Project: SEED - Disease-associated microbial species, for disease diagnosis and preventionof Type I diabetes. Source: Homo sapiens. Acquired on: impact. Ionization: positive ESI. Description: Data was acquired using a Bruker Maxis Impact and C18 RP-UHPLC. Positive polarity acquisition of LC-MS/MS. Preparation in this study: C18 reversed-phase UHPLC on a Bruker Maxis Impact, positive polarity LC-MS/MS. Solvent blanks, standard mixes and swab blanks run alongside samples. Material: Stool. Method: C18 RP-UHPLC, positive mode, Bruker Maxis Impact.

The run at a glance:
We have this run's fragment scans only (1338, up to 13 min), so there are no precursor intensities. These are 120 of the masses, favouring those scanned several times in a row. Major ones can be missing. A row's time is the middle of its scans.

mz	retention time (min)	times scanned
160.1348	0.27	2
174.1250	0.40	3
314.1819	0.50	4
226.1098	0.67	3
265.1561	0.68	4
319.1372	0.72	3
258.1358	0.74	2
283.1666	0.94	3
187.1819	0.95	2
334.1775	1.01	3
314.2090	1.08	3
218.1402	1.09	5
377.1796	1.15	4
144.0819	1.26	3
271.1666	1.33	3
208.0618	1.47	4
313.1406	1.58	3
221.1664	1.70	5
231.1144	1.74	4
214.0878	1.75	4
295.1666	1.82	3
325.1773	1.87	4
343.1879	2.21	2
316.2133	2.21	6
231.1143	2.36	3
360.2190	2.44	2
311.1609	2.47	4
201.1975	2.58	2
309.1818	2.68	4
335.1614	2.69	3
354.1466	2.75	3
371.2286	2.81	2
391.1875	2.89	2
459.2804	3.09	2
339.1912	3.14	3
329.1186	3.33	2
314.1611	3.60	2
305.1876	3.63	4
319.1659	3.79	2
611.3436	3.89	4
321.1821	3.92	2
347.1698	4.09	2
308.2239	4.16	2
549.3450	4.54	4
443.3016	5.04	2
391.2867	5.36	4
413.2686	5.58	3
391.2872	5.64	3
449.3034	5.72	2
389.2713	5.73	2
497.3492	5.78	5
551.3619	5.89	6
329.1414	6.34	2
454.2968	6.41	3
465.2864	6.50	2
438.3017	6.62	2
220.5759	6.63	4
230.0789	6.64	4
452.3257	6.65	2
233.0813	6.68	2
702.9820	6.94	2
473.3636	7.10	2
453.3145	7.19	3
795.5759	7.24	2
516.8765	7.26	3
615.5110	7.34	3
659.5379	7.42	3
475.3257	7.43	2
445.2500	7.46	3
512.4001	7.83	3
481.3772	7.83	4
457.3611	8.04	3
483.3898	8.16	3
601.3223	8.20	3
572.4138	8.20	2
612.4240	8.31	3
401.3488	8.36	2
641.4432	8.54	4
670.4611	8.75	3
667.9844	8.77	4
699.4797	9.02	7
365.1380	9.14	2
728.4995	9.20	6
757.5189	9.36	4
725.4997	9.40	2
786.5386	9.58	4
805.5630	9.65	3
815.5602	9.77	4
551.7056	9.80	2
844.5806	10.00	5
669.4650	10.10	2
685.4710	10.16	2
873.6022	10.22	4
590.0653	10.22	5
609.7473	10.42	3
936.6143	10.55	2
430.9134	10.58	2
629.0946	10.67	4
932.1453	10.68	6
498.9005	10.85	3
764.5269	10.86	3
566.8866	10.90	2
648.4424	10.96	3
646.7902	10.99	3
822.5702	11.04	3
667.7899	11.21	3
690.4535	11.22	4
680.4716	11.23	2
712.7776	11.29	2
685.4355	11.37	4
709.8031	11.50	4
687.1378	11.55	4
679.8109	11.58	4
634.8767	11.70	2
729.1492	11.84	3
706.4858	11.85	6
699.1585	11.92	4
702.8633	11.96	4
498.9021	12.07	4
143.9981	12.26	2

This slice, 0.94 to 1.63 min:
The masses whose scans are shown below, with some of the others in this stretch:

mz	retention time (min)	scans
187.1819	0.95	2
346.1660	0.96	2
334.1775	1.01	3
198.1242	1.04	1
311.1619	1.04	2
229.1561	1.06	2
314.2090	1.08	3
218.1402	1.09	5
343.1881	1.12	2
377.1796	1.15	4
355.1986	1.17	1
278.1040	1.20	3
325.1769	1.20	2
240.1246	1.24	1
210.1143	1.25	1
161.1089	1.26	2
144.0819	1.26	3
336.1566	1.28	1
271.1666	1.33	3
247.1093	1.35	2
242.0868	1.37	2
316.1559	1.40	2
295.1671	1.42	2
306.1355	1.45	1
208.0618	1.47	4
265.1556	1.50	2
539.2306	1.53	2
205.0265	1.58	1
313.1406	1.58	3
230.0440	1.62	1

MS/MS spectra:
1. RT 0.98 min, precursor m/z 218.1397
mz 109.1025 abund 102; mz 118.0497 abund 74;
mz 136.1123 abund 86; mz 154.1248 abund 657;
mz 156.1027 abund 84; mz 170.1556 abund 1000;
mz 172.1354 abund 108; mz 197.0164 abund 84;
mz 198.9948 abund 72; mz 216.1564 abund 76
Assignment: The ion is C10H20NO4+.

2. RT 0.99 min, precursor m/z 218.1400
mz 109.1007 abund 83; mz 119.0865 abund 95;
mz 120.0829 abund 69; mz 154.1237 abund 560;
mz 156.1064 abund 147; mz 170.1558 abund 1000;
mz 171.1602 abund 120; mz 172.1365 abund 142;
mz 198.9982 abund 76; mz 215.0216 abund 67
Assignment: The ion is C10H20NO4+. Some main peaks are unassigned, so the spectrum may be mixed.

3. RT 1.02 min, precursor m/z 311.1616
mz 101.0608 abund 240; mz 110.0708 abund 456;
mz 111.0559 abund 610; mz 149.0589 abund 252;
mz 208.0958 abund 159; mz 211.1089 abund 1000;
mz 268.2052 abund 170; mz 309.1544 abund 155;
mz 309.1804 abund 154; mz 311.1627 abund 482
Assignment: Fragments with one fitting formula: 111.0559 C5H7N2O+.

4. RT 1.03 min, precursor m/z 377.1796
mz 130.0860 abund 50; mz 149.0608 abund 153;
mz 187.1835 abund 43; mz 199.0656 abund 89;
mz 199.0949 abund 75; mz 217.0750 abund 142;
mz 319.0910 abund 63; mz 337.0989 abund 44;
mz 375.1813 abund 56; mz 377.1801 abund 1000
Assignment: No annotation.

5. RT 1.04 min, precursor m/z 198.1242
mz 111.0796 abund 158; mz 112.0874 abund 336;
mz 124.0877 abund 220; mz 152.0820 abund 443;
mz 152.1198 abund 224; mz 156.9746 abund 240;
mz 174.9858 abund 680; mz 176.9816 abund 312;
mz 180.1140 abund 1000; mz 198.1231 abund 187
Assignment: Ion C9H16N3O2+, likely [M+H]+ of C9H15N3O2; structure open.
Assigned peaks:
- 112.0874 C5H10N3+ (C4H6O2 lost)
- 124.0877 C6H10N3+ (C3H6O2 lost)
- 152.0820 C7H10N3O+ (C2H6O lost)
- 152.1198 C8H14N3+ (CH2O2 lost)
- 180.1140 C9H14N3O+ (H2O lost)
- 198.1231 precursor

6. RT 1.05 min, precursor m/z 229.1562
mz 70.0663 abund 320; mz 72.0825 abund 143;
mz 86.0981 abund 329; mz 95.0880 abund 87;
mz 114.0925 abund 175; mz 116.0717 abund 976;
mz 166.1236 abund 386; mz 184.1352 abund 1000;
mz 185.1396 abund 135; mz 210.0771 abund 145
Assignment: Ion C11H21N2O3+, likely [M+H]+ of C11H20N2O3; structure open.
Assigned peaks:
- 70.0663 C4H8N+
- 72.0825 C4H10N+
- 86.0981 C5H12N+
- 114.0925 C6H12NO+
- 116.0717 C5H10NO2+
- 166.1236 C10H16NO+ (CH5NO2 lost)
- 184.1352 C10H18NO2+ (CH3NO lost)

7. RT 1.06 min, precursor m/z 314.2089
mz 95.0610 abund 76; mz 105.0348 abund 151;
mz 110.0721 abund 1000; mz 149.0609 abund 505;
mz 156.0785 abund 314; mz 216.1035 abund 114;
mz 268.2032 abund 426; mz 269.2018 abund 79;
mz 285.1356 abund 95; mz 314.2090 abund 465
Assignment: The ion is C15H28N3O4+. Likely class: Carboxylic acids and derivatives.
Assigned peaks:
- 95.0610 C5H7N2+
- 105.0348 C7H5O+
- 110.0721 C5H8N3+
- 149.0609 C9H9O2+
- 156.0785 C6H10N3O2+
- 268.2032 C14H26N3O2+ (CH2O2 lost)
- 314.2090 precursor

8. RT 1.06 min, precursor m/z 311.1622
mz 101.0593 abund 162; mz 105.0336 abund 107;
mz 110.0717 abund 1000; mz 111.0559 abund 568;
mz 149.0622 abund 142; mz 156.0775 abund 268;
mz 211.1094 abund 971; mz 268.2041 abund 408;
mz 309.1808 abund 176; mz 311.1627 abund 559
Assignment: Fragments with one fitting formula: 111.0559 C5H7N2O+.

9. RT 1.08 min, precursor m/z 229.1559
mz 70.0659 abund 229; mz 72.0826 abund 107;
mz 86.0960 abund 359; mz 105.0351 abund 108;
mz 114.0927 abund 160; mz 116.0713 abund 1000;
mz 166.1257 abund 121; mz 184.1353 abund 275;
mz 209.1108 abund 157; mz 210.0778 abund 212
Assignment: Ion C11H21N2O3+, likely [M+H]+ of C11H20N2O3; structure open. Likely class: Carboxylic acids and derivatives.
Assigned peaks:
- 70.0659 C4H8N+
- 72.0826 C4H10N+
- 86.0960 C5H12N+
- 105.0351 C7H5O+
- 114.0927 C6H12NO+
- 116.0713 C5H10NO2+
- 184.1353 C10H18NO2+ (CH3NO lost)
Chance of each structure for C11H20N2O3 [M+H]+:
- Leucylproline, CC(C)CC(N)C(=O)N1CCCC1C(=O)O (14%)
- H-Ile-Pro-OH, CCC(C)C(N)C(=O)N1CCCC1C(=O)O (9%)
- other (77%)

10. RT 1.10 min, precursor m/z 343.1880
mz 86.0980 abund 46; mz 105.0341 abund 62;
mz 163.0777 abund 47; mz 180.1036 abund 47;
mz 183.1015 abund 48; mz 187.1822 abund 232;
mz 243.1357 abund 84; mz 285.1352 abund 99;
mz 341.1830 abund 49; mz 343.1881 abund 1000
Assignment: Candidate ion formulas, none certain: C16H27N2O6+ 0.76. The first would be C16H26N2O6 as [M+H]+. Under C16H27N2O6+: fragments: 285.1352 C14H21O6+, 243.1357 C11H19N2O4+, 187.1822 C10H23N2O+, 180.1036 C10H14NO2+, 163.0777 C10H11O2+, 105.0341 C7H5O+, 86.0980 C5H12N+.

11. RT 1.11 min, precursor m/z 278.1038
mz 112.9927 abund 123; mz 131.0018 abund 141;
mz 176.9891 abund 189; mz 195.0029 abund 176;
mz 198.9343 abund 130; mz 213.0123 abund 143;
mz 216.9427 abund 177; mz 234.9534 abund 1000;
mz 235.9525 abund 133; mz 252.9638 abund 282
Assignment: No confident match or formula.

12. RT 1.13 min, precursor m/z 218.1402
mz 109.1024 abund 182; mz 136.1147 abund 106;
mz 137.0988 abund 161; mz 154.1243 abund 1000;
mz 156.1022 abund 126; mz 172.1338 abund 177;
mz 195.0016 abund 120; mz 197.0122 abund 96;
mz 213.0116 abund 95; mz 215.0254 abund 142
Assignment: The ion is C10H20NO4+.
Assigned peaks:
- 109.1024 C8H13+
- 154.1243 C9H16NO+ (CH2O2 + H2O lost)
- 156.1022 C8H14NO2+ (C2H6O2 lost)
- 172.1338 C9H18NO2+ (CH2O2 lost)

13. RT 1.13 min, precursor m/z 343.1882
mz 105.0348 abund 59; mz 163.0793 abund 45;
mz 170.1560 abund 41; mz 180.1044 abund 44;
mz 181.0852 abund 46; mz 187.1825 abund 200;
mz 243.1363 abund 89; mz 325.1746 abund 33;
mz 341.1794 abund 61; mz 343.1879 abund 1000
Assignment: Fragments with one fitting formula: 170.1560 C10H20NO+.

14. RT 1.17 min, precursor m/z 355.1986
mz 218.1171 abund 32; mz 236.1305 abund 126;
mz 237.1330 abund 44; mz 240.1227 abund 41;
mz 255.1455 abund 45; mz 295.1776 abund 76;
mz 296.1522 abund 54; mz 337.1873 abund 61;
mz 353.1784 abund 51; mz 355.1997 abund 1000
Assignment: Mass differences fit H2O to 337.1873, C2H4O2 to 295.1776. Candidate ion formulas, none certain: C16H27N4O5+ 0.18.

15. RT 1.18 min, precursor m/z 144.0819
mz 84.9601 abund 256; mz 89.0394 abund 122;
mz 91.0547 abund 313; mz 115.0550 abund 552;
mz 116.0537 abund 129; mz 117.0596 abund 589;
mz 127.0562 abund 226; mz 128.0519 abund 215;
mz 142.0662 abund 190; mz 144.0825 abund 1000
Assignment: The ion is C10H10N+.

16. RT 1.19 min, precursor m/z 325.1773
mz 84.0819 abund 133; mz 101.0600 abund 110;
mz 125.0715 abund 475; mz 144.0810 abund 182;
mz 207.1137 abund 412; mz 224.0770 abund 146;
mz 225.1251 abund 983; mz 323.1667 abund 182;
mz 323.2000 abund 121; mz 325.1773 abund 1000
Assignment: Fragments with one fitting formula: 84.0819 C5H10N+. Candidate ion formulas, none certain: C16H25N2O5+ 0.21.

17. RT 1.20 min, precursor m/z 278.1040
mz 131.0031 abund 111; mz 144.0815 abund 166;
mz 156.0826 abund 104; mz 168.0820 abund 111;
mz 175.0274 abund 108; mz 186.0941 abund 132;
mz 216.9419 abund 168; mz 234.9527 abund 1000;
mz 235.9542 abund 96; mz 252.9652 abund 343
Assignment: Fragments with one fitting formula: 156.0826 C11H10N+, 144.0815 C10H10N+.

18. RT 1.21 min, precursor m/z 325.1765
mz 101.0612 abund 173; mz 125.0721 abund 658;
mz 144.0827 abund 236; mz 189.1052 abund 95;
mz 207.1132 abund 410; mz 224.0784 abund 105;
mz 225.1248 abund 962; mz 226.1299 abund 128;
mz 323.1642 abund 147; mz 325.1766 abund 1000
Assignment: Fragments with one fitting formula: 144.0827 C10H10N+, 101.0612 C5H9O2+.

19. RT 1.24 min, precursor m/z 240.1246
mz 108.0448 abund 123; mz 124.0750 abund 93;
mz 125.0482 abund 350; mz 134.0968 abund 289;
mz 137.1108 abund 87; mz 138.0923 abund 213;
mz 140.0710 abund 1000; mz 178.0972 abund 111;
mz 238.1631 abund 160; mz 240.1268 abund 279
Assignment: The ion is C12H18NO4+.
Assigned peaks:
- 108.0448 C6H6NO+
- 125.0482 C6H7NO2+•
- 134.0968 C9H12N+
- 138.0923 C8H12NO+
- 140.0710 C7H10NO2+
- 240.1268 precursor

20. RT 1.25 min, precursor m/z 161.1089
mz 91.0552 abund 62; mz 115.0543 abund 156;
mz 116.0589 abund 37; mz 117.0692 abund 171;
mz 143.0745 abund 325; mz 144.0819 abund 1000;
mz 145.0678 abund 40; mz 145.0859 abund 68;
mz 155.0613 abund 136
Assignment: [M+H]+ of C10H12N2, probably Tryptamine, NCCc1c[nH]c2ccccc12. Likely class: Indoles and derivatives.
Assigned peaks:
- 91.0552 C7H7+ (C3H6N2 lost)
- 115.0543 C9H7+ (CH6N2 lost)
- 143.0745 C10H9N+•
- 144.0819 C10H10N+ (NH3 lost)
Chance of each structure for C10H12N2 [M+H]+:
- Tryptamine, NCCc1c[nH]c2ccccc12 (83%)
- other (17%)

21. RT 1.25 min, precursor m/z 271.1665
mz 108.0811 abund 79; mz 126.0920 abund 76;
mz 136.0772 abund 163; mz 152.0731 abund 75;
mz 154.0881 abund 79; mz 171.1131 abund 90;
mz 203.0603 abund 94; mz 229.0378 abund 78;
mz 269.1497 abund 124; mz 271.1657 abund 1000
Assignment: Fragments with one fitting formula: 154.0881 C8H12NO2+, 152.0731 C8H10NO2+, 108.0811 C7H10N+.

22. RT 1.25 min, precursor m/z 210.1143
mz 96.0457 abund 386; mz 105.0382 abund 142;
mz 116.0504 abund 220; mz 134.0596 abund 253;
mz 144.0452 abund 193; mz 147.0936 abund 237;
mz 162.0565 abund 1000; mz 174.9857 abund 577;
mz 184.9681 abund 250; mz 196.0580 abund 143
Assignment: Ion C11H16NO3+, likely [M+H]+ of C11H15NO3; structure open.

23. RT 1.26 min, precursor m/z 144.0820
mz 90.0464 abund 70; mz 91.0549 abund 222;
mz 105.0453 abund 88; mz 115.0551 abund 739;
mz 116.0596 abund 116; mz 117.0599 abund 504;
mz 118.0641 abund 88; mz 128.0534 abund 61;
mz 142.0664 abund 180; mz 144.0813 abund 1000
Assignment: Comes out with scan 20, and together they fit one molecule, C10H12N2, as [M+H]+ there and [M+H-NH3]+ here. So this ion is probably C10H10N+.

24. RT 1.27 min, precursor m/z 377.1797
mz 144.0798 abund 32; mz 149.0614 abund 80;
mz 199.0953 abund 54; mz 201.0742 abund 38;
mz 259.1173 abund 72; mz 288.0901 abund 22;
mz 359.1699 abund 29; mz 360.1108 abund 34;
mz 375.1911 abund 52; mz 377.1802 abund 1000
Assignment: Mass differences fit H2O to 359.1699.

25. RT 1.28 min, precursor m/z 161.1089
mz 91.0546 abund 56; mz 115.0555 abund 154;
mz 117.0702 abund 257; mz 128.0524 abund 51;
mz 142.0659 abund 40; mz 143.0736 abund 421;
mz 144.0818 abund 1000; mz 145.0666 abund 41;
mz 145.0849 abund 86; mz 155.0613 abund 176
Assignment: [M+H]+ of C10H12N2, probably Tryptamine, NCCc1c[nH]c2ccccc12. Likely class: Indoles and derivatives.
Assigned peaks:
- 91.0546 C7H7+ (C3H6N2 lost)
- 115.0555 C9H7+ (CH6N2 lost)
- 117.0702 C9H9+ (CH4N2 lost)
- 143.0736 C10H9N+•
- 144.0818 C10H10N+ (NH3 lost)
Chance of each structure for C10H12N2 [M+H]+:
- Tryptamine, NCCc1c[nH]c2ccccc12 (83%)
- other (17%)

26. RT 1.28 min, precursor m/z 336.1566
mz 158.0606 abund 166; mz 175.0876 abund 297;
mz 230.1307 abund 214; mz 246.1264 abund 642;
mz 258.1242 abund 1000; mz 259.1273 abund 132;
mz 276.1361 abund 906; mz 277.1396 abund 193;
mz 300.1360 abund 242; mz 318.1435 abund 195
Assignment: Ion C16H22N3O5+, likely [M+H]+ of C16H21N3O5; structure open.
Assigned peaks:
- 158.0606 C10H8NO+
- 175.0876 C10H11N2O+
- 230.1307 C13H16N3O+
- 246.1264 C13H16N3O2+ (C3H6O3 lost)
- 258.1242 C14H16N3O2+ (C2H6O3 lost)
- 276.1361 C14H18N3O3+ (C2H4O2 lost)
- 300.1360 C16H18N3O3+ (2 H2O lost)

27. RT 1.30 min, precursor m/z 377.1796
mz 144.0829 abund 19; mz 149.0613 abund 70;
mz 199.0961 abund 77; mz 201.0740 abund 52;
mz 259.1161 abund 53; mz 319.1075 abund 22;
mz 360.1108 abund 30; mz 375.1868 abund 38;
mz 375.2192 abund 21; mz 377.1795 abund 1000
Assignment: Fragments with one fitting formula: 144.0829 C10H10N+.

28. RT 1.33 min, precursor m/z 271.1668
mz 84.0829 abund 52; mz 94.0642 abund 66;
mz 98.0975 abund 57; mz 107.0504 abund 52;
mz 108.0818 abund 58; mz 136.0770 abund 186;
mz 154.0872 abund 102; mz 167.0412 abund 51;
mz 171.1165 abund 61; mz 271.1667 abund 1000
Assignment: Fragments with one fitting formula: 108.0818 C7H10N+, 98.0975 C6H12N+.

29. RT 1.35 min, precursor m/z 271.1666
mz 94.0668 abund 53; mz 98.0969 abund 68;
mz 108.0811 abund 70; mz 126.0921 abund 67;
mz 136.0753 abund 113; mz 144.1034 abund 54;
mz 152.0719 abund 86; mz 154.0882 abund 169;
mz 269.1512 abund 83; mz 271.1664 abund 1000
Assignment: Candidate ion formulas, none certain: C13H23N2O4+ 0.84. The first would be C13H22N2O4 as [M+H]+. Under C13H23N2O4+: fragment formulas: 154.0882 C8H12NO2+, 152.0719 C8H10NO2+, 144.1034 C7H14NO2+, 126.0921 C7H12NO+, 108.0811 C7H10N+, 98.0969 C6H12N+, 94.0668 C6H8N+.

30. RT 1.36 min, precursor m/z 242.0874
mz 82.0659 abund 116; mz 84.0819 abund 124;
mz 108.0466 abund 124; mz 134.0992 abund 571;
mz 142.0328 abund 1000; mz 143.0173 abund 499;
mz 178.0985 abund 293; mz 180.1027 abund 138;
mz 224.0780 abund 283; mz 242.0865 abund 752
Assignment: Mass differences fit H2O to 224.0780. Fragments with one fitting formula: 84.0819 C5H10N+.

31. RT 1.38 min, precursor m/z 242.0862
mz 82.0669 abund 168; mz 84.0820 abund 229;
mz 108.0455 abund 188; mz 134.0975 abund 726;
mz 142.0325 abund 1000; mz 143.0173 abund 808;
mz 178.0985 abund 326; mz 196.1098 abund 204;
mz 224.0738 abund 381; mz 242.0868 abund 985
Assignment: Candidate ion formulas, none certain: C11H16NO3S+ 0.85. The first would be C11H15NO3S as [M+H]+. Under C11H16NO3S+: assigned ions: 143.0173 C6H7O2S+, 142.0325 C6H8NOS+, 134.0975 C9H12N+, 108.0455 C6H6NO+, 84.0820 C5H10N+, 82.0669 C5H8N+.

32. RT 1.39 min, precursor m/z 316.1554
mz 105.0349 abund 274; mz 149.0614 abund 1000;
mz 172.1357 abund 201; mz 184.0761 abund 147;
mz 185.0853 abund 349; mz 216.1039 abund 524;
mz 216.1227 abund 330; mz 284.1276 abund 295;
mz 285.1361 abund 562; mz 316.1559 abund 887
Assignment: Fragments with one fitting formula: 172.1357 C9H18NO2+. Candidate ion formulas, none certain: C18H22NO4+ 0.46.

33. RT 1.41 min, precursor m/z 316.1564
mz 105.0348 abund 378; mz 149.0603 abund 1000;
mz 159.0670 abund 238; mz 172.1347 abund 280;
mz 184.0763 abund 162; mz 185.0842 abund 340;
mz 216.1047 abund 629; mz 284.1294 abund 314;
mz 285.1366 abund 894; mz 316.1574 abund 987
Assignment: Mass differences fit CH4O to 284.1294. Candidate ion formulas, none certain: C18H22NO4+ 0.89. Under C18H22NO4+: peaks explained: 284.1294 C17H18NO3+, 216.1047 C13H14NO2+, 184.0763 C12H10NO+, 159.0670 C7H11O4+, 149.0603 C9H9O2+, 105.0348 C7H5O+.

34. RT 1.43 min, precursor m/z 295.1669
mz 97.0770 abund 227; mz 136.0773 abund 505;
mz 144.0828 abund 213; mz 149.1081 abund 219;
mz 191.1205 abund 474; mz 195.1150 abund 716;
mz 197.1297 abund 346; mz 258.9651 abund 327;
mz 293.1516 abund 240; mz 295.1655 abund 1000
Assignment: Tentative composition C15H23N2O4+.
Assigned peaks:
- 97.0770 C5H9N2+
- 136.0773 C8H10NO+
- 144.0828 C10H10N+
- 149.1081 C9H13N2+
- 191.1205 C11H15N2O+
- 195.1150 C10H15N2O2+
- 197.1297 C10H17N2O2+ (C5H6O2 lost)
- 295.1655 precursor

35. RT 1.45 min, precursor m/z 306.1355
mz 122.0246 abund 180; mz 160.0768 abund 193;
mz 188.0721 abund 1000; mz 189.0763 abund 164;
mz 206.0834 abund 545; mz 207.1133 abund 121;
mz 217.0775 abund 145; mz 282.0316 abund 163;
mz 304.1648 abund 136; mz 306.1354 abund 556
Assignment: Tentative composition C16H20NO5+.
Assigned peaks:
- 122.0246 C6H4NO2+
- 160.0768 C10H10NO+
- 188.0721 C11H10NO2+
- 206.0834 C11H12NO3+
- 306.1354 precursor

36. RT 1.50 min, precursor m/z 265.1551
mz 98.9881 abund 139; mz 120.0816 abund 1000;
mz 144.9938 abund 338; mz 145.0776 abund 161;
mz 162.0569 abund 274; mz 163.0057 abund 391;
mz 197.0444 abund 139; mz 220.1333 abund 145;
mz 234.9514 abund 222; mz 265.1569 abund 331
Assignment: The ion is C14H21N2O3+. A better scan would help confirm this.

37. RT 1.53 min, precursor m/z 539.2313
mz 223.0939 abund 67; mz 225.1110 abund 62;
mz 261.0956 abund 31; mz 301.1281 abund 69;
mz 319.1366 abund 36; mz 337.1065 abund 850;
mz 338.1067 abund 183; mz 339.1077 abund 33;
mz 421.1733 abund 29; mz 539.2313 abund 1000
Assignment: Tentative composition C28H36NaO9+.
Assigned peaks:
- 225.1110 C10H18NaO4+
- 301.1281 C12H22NaO7+
- 337.1065 C18H18NaO5+
- 539.2313 precursor

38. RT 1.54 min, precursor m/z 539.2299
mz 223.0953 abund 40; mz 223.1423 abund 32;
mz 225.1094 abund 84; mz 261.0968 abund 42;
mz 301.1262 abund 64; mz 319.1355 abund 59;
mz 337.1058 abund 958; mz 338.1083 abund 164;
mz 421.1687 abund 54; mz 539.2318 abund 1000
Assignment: Tentative composition C28H36NaO9+.
Assigned peaks:
- 223.0953 C10H16NaO4+
- 261.0968 C9H18NaO7+
- 301.1262 C12H22NaO7+
- 337.1058 C18H18NaO5+
- 539.2318 precursor

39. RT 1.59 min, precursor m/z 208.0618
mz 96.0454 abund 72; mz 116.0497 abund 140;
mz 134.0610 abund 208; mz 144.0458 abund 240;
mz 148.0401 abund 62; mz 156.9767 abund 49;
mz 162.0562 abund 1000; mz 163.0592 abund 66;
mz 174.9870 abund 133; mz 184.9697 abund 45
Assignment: Ion C10H10NO4+, likely [M+H]+ of C10H9NO4; structure open. Likely class: Indoles and derivatives.
Assigned peaks:
- 96.0454 C5H6NO+
- 116.0497 C8H6N+ (C2H4O4 lost)
- 134.0610 C8H8NO+ (C2H2O3 lost)
- 144.0458 C9H6NO+ (CH2O2 + H2O lost)
- 148.0401 C8H6NO2+ (C2H4O2 lost)
- 162.0562 C9H8NO2+ (CH2O2 lost)
Chance of each structure for C10H9NO4 [M+H]+:
- 2-(7-hydroxy-2-oxo-1,3-dihydroindol-3-yl)acetic acid, O=C(O)CC1C(=O)Nc2c(O)cccc21 (14%)
- 2-(6-hydroxy-2-oxo-1,3-dihydroindol-3-yl)acetic acid, O=C(O)CC1C(=O)Nc2cc(O)ccc21 (5%)
- 2-(5-hydroxy-2-oxo-1,3-dihydroindol-3-yl)acetic acid, O=C(O)CC1C(=O)Nc2ccc(O)cc21 (in silico) (3%)
- other (78%)

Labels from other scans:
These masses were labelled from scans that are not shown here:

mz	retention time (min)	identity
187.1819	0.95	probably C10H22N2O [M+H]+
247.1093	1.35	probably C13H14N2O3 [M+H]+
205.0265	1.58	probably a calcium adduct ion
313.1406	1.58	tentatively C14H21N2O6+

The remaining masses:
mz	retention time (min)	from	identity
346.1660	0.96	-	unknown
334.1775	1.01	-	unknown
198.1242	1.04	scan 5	probably C9H15N3O2 [M+H]+
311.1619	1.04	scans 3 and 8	unknown
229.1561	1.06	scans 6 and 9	probably C11H20N2O3 [M+H]+
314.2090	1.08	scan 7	C15H28N3O4+
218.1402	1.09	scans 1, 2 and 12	probably C10H20NO4+
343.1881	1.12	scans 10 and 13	unknown
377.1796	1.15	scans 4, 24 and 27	unknown
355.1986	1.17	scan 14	unknown
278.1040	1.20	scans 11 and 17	unknown
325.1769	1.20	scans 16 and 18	unknown
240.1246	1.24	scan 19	C12H18NO4+
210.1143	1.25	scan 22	probably C11H15NO3 [M+H]+
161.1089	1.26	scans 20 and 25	likely Tryptamine, C10H12N2 [M+H]+
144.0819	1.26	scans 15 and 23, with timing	probably [M+H-NH3]+ of the molecule that gives 161.1089 (likely Tryptamine)
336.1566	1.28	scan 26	probably C16H21N3O5 [M+H]+
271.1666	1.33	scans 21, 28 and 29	unknown
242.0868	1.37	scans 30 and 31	unknown
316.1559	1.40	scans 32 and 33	unknown
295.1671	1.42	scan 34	tentatively C15H23N2O4+
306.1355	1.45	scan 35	tentatively C16H20NO5+
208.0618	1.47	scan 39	probably C10H9NO4 [M+H]+
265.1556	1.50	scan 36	probably C14H21N2O3+
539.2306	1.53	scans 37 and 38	tentatively C28H36NaO9+
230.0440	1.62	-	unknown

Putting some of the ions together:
- At 1.26 min, 2 masses probably come from one molecule, likely Tryptamine (C10H12N2): 161.1089 [M+H]+ and 144.0819 [M+H-NH3]+.